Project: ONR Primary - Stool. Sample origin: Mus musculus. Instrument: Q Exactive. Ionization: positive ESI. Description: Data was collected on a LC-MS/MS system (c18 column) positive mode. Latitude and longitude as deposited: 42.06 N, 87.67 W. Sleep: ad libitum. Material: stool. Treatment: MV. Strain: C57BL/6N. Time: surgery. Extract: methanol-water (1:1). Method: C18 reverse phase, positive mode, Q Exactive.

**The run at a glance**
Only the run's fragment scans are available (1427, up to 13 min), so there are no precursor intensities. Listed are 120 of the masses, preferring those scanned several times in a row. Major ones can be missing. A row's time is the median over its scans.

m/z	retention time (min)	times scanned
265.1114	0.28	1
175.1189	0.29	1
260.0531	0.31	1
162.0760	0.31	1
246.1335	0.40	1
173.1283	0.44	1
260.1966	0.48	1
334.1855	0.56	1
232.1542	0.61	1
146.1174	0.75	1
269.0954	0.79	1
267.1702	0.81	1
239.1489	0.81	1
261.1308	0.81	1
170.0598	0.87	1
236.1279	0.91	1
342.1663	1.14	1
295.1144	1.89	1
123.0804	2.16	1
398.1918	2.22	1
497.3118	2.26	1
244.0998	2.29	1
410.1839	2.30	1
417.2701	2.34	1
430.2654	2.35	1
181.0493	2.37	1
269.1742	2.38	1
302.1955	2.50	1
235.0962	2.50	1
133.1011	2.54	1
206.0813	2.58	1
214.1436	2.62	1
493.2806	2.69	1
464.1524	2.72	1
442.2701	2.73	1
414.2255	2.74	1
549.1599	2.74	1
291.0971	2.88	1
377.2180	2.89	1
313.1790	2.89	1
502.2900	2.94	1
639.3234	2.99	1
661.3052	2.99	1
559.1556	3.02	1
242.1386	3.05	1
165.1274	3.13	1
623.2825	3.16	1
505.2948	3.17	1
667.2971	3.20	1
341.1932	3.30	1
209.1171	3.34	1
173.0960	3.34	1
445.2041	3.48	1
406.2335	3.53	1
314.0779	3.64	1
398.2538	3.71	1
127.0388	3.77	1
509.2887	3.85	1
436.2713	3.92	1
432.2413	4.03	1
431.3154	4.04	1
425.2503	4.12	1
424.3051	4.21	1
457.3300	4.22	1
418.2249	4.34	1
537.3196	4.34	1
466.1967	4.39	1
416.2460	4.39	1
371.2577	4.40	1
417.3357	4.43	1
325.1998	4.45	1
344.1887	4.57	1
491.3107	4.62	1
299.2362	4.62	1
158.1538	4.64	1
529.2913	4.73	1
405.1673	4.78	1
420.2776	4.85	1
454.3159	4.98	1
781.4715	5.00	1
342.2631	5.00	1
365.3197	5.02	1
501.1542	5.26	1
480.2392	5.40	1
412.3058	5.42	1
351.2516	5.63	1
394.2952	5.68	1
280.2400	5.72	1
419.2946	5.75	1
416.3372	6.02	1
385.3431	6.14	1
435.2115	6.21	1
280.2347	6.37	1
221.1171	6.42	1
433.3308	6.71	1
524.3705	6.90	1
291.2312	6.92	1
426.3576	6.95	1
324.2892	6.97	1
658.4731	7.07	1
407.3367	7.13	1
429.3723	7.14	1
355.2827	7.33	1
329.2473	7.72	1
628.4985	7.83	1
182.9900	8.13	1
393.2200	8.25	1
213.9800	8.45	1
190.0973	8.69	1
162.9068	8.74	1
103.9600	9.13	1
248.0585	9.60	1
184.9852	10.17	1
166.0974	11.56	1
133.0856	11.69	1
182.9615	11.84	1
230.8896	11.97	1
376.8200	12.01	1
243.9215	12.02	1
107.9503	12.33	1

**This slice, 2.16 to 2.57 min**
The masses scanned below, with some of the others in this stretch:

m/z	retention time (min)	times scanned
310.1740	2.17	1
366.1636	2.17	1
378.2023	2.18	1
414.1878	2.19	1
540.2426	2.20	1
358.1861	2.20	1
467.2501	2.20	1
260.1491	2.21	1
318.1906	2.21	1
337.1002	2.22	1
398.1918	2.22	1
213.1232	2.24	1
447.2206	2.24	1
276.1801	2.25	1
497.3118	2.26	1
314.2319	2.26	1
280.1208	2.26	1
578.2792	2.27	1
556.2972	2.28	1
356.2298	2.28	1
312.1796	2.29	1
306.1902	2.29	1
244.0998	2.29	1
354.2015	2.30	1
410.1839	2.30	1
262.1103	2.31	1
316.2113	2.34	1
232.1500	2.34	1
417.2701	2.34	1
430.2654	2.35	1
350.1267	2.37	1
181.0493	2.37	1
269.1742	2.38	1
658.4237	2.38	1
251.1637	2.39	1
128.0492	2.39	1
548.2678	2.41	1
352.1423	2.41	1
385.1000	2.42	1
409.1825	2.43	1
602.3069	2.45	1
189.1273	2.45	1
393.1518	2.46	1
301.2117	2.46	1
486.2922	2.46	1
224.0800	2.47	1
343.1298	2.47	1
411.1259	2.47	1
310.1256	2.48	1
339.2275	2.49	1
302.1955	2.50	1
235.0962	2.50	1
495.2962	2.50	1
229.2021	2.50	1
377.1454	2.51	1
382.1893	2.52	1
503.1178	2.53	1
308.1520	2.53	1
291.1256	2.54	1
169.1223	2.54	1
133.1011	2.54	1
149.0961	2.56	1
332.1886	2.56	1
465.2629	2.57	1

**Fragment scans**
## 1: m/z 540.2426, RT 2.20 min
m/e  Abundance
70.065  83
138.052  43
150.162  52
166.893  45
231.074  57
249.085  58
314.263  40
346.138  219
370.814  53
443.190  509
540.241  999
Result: Peaks explained: 443.190 C20H28N4NaO6+, 346.138 C15H21N3NaO5+, 231.074 C10H12N2NaO3+, 70.065 C4H8N+. Likely formula C25H35N5O7 ([M+Na]+, ion C25H35N5NaO7+). (p = 0.97). Likely class: Carboxylic acids and derivatives.
Chance of each structure for C25H35N5O7 [M+Na]+:
- O=C1CCC(C(=O)N2CCCC2C(=O)N2CCCC2C(=O)N2CCCC2C(=O)N2CCCC2C(=O)O)N1 (in silico): 0.22
- something else: 0.78

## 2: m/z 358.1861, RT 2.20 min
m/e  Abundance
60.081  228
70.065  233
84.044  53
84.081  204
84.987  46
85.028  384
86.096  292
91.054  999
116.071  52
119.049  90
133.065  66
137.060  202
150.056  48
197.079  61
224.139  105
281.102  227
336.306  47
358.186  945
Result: Ranked ion formulas (unconfirmed): C17H28NO7+, score 0.65. Assuming C17H28NO7+: fragments: 281.102 C14H17O6+, 137.060 C8H9O2+, 133.065 C9H9O+, 119.049 C8H7O+, 91.054 C7H7+, 85.028 C4H5O2+.

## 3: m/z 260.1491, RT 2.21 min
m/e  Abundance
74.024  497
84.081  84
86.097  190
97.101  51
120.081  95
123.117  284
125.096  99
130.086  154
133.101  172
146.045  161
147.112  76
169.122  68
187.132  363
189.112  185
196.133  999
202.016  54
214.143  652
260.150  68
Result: Assigned ions: 214.143 C11H20NO3+, 196.133 C11H18NO2+. Likely formula C12H21NO5 ([M+H]+, ion C12H22NO5+). (p = 0.97)

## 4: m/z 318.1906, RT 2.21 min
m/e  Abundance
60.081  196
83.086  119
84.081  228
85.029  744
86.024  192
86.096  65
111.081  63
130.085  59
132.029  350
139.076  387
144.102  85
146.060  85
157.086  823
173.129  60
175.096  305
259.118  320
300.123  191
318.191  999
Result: Fragments: 157.086 C8H13O3+, 139.076 C8H11O2+, 85.029 C4H5O2+. Lipid: CAR 8:1;O2 (C15H27NO6, [M+H]+).

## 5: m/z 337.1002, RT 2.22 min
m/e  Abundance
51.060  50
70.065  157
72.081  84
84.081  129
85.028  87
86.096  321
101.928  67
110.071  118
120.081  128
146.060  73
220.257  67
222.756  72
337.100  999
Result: Ranked ion formulas (unconfirmed): C19H17N2O2S+, score 0.42; C13H18N2NaO7+, score 0.18. By mass alone: 120.081 C8H10N+, 110.071 C5H8N3+, 86.096 C5H12N+, 84.081 C5H10N+, 70.065 C4H8N+. Commonly read as 120.081 (phenylalanine immonium), 110.071 (histidine immonium), 86.096 (leucine or isoleucine immonium), though other structures fit.

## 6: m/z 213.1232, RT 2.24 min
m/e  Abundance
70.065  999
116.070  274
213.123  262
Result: Fragment formulas: 116.070 C5H10NO2+, 70.065 C4H8N+. Tentatively Pro-Pro, O=C(O)C1CCCN1C(=O)C1CCCN1 or a related isomer (C10H16N2O3, [M+H]+). (p = 0.51). Likely class: Carboxylic acids and derivatives.
Chance of each structure for C10H16N2O3 [M+H]+:
- Pro-Pro, O=C(O)C1CCCN1C(=O)C1CCCN1: 0.43
- something else: 0.57

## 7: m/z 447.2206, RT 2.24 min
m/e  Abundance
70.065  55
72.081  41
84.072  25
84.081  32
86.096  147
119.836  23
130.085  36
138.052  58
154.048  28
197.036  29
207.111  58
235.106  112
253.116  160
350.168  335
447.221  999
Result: Appears at about the same time as scan 6, and together they fit one molecule, C10H16N2O3, as [M+H]+ there and [2M+Na]+ here. The ion is then C20H32N4NaO6+.

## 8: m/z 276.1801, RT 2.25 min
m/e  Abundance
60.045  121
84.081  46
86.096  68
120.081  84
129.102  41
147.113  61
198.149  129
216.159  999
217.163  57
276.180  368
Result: Assigned ions: 216.159 C11H22NO3+, 198.149 C11H20NO2+. Likely formula C13H25NO5 ([M+H]+, ion C13H26NO5+). (p = 0.82)

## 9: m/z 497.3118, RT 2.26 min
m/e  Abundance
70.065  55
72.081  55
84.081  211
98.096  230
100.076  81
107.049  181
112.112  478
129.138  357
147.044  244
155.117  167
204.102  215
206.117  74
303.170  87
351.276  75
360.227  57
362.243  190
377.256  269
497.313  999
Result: Assigned ions: 147.044 C9H7O2+, 129.138 C7H17N2+, 112.112 C7H14N+. Likely formula C28H40N4O4 ([M+H]+, ion C28H41N4O4+). (p = 0.93).
Chance of each structure for C28H40N4O4 [M+H]+:
- O=C1CC(c2ccc(O)cc2)NCCCNCCCCN(C(=O)CCc2ccc(O)cc2)CCCN1 (in silico): 0.20
- something else: 0.80

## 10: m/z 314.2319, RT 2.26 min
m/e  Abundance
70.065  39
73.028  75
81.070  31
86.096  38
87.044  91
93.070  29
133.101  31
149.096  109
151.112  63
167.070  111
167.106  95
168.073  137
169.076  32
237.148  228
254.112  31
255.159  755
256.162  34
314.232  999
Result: Fragment formulas: 255.159 C14H23O4+, 237.148 C14H21O3+. Likely formula C17H32NO4 ([M]+, ion C17H32NO4+). (p = 0.93)

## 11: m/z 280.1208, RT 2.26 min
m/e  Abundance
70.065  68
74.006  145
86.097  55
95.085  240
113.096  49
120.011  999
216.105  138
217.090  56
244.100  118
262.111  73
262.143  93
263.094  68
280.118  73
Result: Fragments: 216.105 C10H18NO2S+, 120.011 C3H6NO2S+, 95.085 C7H11+, 74.006 C2H4NS+. Likely formula C11H21NO5S ([M+H]+, ion C11H22NO5S+). (p = 0.97). Likely class: Carboxylic acids and derivatives.
Chance of each structure for C11H21NO5S [M+H]+:
- CCCCCC(O)C(SCC(N)C(=O)O)C(=O)O (in silico): 0.15
- something else: 0.85

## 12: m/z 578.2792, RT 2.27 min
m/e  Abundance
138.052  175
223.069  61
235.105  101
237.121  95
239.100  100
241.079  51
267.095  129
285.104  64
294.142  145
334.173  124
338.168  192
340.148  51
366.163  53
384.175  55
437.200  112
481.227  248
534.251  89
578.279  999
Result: Likely formula C25H41N5O9 ([M+Na]+, ion C25H41N5NaO9+). (p = 0.94)

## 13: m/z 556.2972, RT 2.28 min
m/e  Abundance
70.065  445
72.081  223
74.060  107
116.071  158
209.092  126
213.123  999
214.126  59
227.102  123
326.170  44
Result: Appears at about the same time as scan 12, and the two masses fit one molecule, C25H41N5O9, as [M+Na]+ there and [M+H]+ here. That would make the ion C25H42N5O9+.
Chance of each structure for C25H41N5O9 [M+H]+:
- CC(=O)NC(C(=O)NC(C(=O)NC(C(=O)N1CCCC1C(=O)N1CCCC1C(=O)O)C(C)C)C(C)O)C(C)O (in silico): 0.20
- something else: 0.80

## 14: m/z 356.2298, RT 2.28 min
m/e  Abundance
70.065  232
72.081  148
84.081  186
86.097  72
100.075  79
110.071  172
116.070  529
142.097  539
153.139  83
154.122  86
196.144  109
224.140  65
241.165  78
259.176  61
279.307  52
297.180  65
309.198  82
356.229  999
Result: By mass alone: 142.097 C6H12N3O+, 116.070 C5H10NO2+, 110.071 C5H8N3+, 84.081 C5H10N+, 70.065 C4H8N+. Commonly read as 110.071 (histidine immonium), 84.081 (lysine or pipecolate immonium), 70.065 (proline immonium), though other structures fit.

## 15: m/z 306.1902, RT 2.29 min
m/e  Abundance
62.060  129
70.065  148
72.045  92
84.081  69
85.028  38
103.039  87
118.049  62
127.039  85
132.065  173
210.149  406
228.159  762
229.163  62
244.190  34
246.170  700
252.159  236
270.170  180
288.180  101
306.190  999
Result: Assigned product ions: 270.170 C14H24NO4+, 252.159 C14H22NO3+, 246.170 C12H24NO4+, 228.159 C12H22NO3+, 210.149 C12H20NO2+, 132.065 C5H10NO3+. Likely formula C14H27NO6 ([M+H]+, ion C14H28NO6+). (p = 0.98)

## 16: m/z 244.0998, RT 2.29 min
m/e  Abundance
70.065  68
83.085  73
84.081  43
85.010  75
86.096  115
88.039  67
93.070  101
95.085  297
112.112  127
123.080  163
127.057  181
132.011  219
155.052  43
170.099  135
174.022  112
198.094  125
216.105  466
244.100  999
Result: Elutes with scan 11, and the two masses fit one molecule, C11H21NO5S, as [M+H]+ there and [M+H-2H2O]+ here. That would make the ion C11H18NO3S+.

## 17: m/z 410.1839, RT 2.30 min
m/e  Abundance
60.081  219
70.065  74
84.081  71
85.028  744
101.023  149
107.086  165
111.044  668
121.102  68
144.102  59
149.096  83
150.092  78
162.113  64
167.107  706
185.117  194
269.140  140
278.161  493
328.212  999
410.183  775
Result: By mass alone: 111.044 C6H7O2+, 107.086 C8H11+, 101.023 C4H5O3+, 85.028 C4H5O2+, 60.081 C3H10N+. Commonly read as 85.028 (the acylcarnitine marker), though other structures fit.

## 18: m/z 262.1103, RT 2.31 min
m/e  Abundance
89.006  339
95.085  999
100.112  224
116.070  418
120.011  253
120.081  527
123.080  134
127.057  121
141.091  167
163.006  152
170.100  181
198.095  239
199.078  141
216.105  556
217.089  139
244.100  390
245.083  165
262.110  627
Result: Comes out with scan 11, and together they fit one molecule, C11H21NO5S, as [M+H]+ there and [M+H-H2O]+ here. So this ion is probably C11H20NO4S+.
Chance of each structure for C11H19NO4S [M+H]+:
- CCC=CCCC(SCC(N)C(=O)O)C(=O)O (in silico): 0.11
- something else: 0.89

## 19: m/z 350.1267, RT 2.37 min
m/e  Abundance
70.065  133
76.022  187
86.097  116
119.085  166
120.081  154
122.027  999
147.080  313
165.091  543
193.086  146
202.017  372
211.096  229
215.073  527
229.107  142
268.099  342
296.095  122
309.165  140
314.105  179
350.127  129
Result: Fragments: 215.073 C10H15O3S+, 165.091 C10H13O2+, 122.027 C3H8NO2S+. Tentative composition C14H24NO7S+. (p = 0.55).
Chance of each structure for C14H23NO7S [M+H]+:
- CC(O)CC1C(=O)OC(=CC(O)C(C)O)C1SCC(N)C(=O)O (in silico): 0.11
- something else: 0.89

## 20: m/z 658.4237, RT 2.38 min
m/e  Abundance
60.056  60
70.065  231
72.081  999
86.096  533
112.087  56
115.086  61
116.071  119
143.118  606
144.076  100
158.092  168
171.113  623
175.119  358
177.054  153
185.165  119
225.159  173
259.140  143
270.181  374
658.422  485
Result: Peaks explained: 270.181 C13H24N3O3+, 175.119 C6H15N4O2+, 171.113 C8H15N2O2+, 143.118 C7H15N2O+, 86.096 C5H12N+, 72.081 C4H10N+. Likely formula C29H55N9O8 ([M+H]+, ion C29H56N9O8+). (p = 0.98)

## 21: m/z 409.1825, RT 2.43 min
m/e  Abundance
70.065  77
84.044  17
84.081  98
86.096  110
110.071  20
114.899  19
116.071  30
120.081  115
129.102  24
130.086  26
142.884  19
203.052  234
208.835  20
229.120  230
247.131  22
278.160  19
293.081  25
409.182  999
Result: Ranked ion formulas (unconfirmed): C17H25N6O6+, score 0.23. Losses from the precursor: C6H12O6 to 229.120. By mass alone: 120.081 C8H10N+, 116.071 C5H10NO2+, 86.096 C5H12N+, 84.081 C5H10N+, 70.065 C4H8N+. Commonly read as 120.081 (phenylalanine immonium), 86.096 (leucine or isoleucine immonium), 84.081 (lysine or pipecolate immonium), though other structures fit.

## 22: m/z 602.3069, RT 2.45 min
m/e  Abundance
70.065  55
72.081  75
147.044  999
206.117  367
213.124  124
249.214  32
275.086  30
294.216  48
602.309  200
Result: Ranked ion formulas (unconfirmed): C31H44N3O9+, score 0.14. By mass alone: 72.081 C4H10N+, 70.065 C4H8N+.

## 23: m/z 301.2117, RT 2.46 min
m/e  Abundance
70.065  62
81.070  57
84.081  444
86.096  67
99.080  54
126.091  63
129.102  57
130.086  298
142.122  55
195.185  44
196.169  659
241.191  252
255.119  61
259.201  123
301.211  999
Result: Assigned ions: 196.169 C12H22NO+, 130.086 C6H12NO2+, 84.081 C5H10N+. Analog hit: a known compound | CCC=CCCCNCCCCC(NC(C)=O)C(=O)O | [M+H]+ | delta +15.9949 | +O. So [M+H]+ of C15H28N2O4. Probably an extra oxygen (hydroxylated or oxidized form); the site is not known. The scaffold is a hypothesis.

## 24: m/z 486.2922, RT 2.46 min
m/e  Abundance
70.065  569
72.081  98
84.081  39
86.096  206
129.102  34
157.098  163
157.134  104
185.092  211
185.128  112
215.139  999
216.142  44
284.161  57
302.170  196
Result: Assigned ions: 215.139 C10H19N2O3+, 70.065 C4H8N+. Likely formula C22H39N5O7 ([M+H]+, ion C22H40N5O7+). (p = 0.99). Likely class: Polypeptides.
Chance of each structure for C22H39N5O7 [M+H]+:
- CC(C)CC(NC(=O)C(C)N)C(=O)NC(CO)C(=O)N1CCCC1C(=O)NC(C(=O)O)C(C)C (in silico): 0.06
- CC(C)CC(N)C(=O)NC(C)C(=O)NC(CO)C(=O)N1CCCC1C(=O)NC(C(=O)O)C(C)C (in silico): 0.06
- something else: 0.88

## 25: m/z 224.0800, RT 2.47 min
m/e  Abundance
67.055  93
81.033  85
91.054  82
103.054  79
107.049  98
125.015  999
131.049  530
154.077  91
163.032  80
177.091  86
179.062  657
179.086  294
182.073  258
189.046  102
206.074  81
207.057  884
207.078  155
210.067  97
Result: By mass alone: 107.049 C7H7O+, 103.054 C8H7+, 91.054 C7H7+, 81.033 C5H5O+, 67.055 C5H7+.

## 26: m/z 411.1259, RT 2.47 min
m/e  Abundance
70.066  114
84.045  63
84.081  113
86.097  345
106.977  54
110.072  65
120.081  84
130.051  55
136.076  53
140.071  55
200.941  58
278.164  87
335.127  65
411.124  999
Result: By mass alone: 120.081 C8H10N+, 86.097 C5H12N+, 84.081 C5H10N+, 84.045 C4H6NO+, 70.066 C4H8N+. Commonly read as 120.081 (phenylalanine immonium), 86.097 (leucine or isoleucine immonium), 84.081 (lysine or pipecolate immonium), though other structures fit.

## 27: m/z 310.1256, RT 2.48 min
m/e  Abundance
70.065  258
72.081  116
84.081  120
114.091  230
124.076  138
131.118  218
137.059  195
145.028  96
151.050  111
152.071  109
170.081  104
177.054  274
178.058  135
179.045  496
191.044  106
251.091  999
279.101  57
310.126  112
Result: By mass alone: 124.076 C7H10NO+, 114.091 C6H12NO+, 84.081 C5H10N+, 72.081 C4H10N+, 70.065 C4H8N+. Commonly read as 70.065 (proline immonium), though other structures fit.

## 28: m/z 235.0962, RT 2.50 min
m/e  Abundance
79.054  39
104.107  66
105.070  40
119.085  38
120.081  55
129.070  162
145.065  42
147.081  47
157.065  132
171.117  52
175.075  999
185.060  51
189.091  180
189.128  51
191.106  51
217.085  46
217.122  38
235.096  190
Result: Fragments: 189.091 C12H13O2+, 175.075 C11H11O2+, 129.070 C10H9+. Ion formula C13H15O4+; adduct and structure open. (p = 1.00)

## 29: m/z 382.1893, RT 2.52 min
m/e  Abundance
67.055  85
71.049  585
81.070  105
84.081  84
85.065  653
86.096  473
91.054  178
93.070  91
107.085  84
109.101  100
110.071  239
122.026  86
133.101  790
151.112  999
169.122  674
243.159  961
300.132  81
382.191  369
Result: Ranked ion formulas (unconfirmed): C16H32NO7S+, score 0.89. The first would be C16H31NO7S as [M+H]+. Assuming C16H32NO7S+: peaks explained: 243.159 C13H23O4+, 151.112 C10H15O+, 133.101 C10H13+.

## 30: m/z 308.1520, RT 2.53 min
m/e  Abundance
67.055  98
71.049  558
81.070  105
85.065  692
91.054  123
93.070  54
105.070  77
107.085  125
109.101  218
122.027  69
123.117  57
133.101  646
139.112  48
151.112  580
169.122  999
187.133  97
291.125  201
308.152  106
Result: Fragments: 169.122 C10H17O2+, 133.101 C10H13+, 85.065 C5H9O+. Ion formula C13H26NO5S+; adduct and structure open. (p = 0.98) Likely class: Carboxylic acids and derivatives.

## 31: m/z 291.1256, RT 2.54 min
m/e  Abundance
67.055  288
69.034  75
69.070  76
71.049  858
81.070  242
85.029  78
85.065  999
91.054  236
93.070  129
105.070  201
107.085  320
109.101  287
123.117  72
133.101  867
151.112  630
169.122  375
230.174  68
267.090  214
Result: Ion formula C13H23O5S+; adduct and structure open. Another ion of the same compound would help confirm this. (p = 0.96)

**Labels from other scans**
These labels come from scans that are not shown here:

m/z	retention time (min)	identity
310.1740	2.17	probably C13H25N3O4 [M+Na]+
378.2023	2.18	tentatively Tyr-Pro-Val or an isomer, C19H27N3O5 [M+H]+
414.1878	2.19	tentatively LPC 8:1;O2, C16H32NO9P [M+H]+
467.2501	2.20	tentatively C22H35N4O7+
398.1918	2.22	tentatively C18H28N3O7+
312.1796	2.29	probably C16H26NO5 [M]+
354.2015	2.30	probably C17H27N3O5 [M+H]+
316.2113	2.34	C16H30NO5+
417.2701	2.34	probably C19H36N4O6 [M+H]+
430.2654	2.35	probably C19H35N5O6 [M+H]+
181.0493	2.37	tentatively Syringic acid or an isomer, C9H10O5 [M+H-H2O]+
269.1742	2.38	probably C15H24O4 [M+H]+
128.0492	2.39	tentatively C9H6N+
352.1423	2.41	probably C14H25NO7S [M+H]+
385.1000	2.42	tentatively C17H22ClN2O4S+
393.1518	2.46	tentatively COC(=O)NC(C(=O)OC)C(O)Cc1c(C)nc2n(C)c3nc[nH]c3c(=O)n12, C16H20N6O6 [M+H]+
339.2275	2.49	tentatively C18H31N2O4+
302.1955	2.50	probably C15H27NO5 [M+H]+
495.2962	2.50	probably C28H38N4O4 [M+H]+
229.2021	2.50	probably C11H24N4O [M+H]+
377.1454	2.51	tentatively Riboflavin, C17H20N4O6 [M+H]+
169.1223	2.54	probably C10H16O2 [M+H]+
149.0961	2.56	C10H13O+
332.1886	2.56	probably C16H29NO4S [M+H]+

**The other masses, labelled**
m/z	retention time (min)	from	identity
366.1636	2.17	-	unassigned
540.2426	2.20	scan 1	probably C25H35N5O7 [M+Na]+
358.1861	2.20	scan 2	unassigned
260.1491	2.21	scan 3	probably C12H21NO5 [M+H]+
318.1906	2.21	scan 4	CAR 8:1;O2, C15H27NO6 [M+H]+
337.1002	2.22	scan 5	unassigned
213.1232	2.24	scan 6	tentatively Pro-Pro or an isomer, C10H16N2O3 [M+H]+
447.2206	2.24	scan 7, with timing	probably [2M+Na]+ of the molecule that gives 213.1232 (tentatively Pro-Pro or an isomer)
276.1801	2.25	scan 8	probably C13H25NO5 [M+H]+
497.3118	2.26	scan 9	probably C28H40N4O4 [M+H]+
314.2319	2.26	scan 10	probably C17H32NO4 [M]+
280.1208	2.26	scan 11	probably C11H21NO5S [M+H]+
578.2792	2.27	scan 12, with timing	probably [M+Na]+ of the molecule that gives 556.2972 (C25H41N5O9)
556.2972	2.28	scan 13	probably C25H41N5O9 [M+H]+
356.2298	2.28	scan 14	unassigned
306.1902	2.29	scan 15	probably C14H27NO6 [M+H]+
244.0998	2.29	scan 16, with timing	probably [M+H-2H2O]+ of the molecule that gives 280.1208 (C11H21NO5S)
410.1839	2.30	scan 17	unassigned
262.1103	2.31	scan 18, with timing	probably [M+H-H2O]+ of the molecule that gives 280.1208 (C11H21NO5S)
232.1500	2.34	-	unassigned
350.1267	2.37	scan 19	tentatively C14H24NO7S+
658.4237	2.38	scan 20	probably C29H55N9O8 [M+H]+
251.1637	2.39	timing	probably [M+H-H2O]+ of the molecule that gives 269.1742 (C15H24O4)
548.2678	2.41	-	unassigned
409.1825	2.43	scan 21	unassigned
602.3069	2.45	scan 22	unassigned
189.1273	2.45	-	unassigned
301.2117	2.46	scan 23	probably C15H28N2O4 [M+H]+
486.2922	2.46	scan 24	probably C22H39N5O7 [M+H]+
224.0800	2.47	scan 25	unassigned
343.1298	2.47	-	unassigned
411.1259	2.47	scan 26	unassigned
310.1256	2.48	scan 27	unassigned
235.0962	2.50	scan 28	C13H15O4+
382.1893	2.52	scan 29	unassigned
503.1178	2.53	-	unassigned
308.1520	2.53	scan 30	C13H26NO5S+
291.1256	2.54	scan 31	probably C13H23O5S+
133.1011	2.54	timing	probably [M+H-2H2O]+ of the molecule that gives 169.1223 (C10H16O2)
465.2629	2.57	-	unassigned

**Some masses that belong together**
- At 2.24 min, 2 masses probably come from one molecule, tentatively Pro-Pro or an isomer (C10H16N2O3): 213.1232 [M+H]+ and 447.2206 [2M+Na]+.
- At 2.26 min, 3 masses probably come from one molecule, C11H21NO5S: 280.1208 [M+H]+, 262.1103 [M+H-H2O]+ and 244.0998 [M+H-2H2O]+.
- At 2.28 min, 2 masses probably come from one molecule, C25H41N5O9: 556.2972 [M+H]+ and 578.2792 [M+Na]+.
- At 2.38 min, 2 masses probably come from one molecule, C15H24O4: 269.1742 [M+H]+ and 251.1637 [M+H-H2O]+.
- At 2.54 min, 2 masses probably come from one molecule, C10H16O2: 169.1223 [M+H]+ and 133.1011 [M+H-2H2O]+.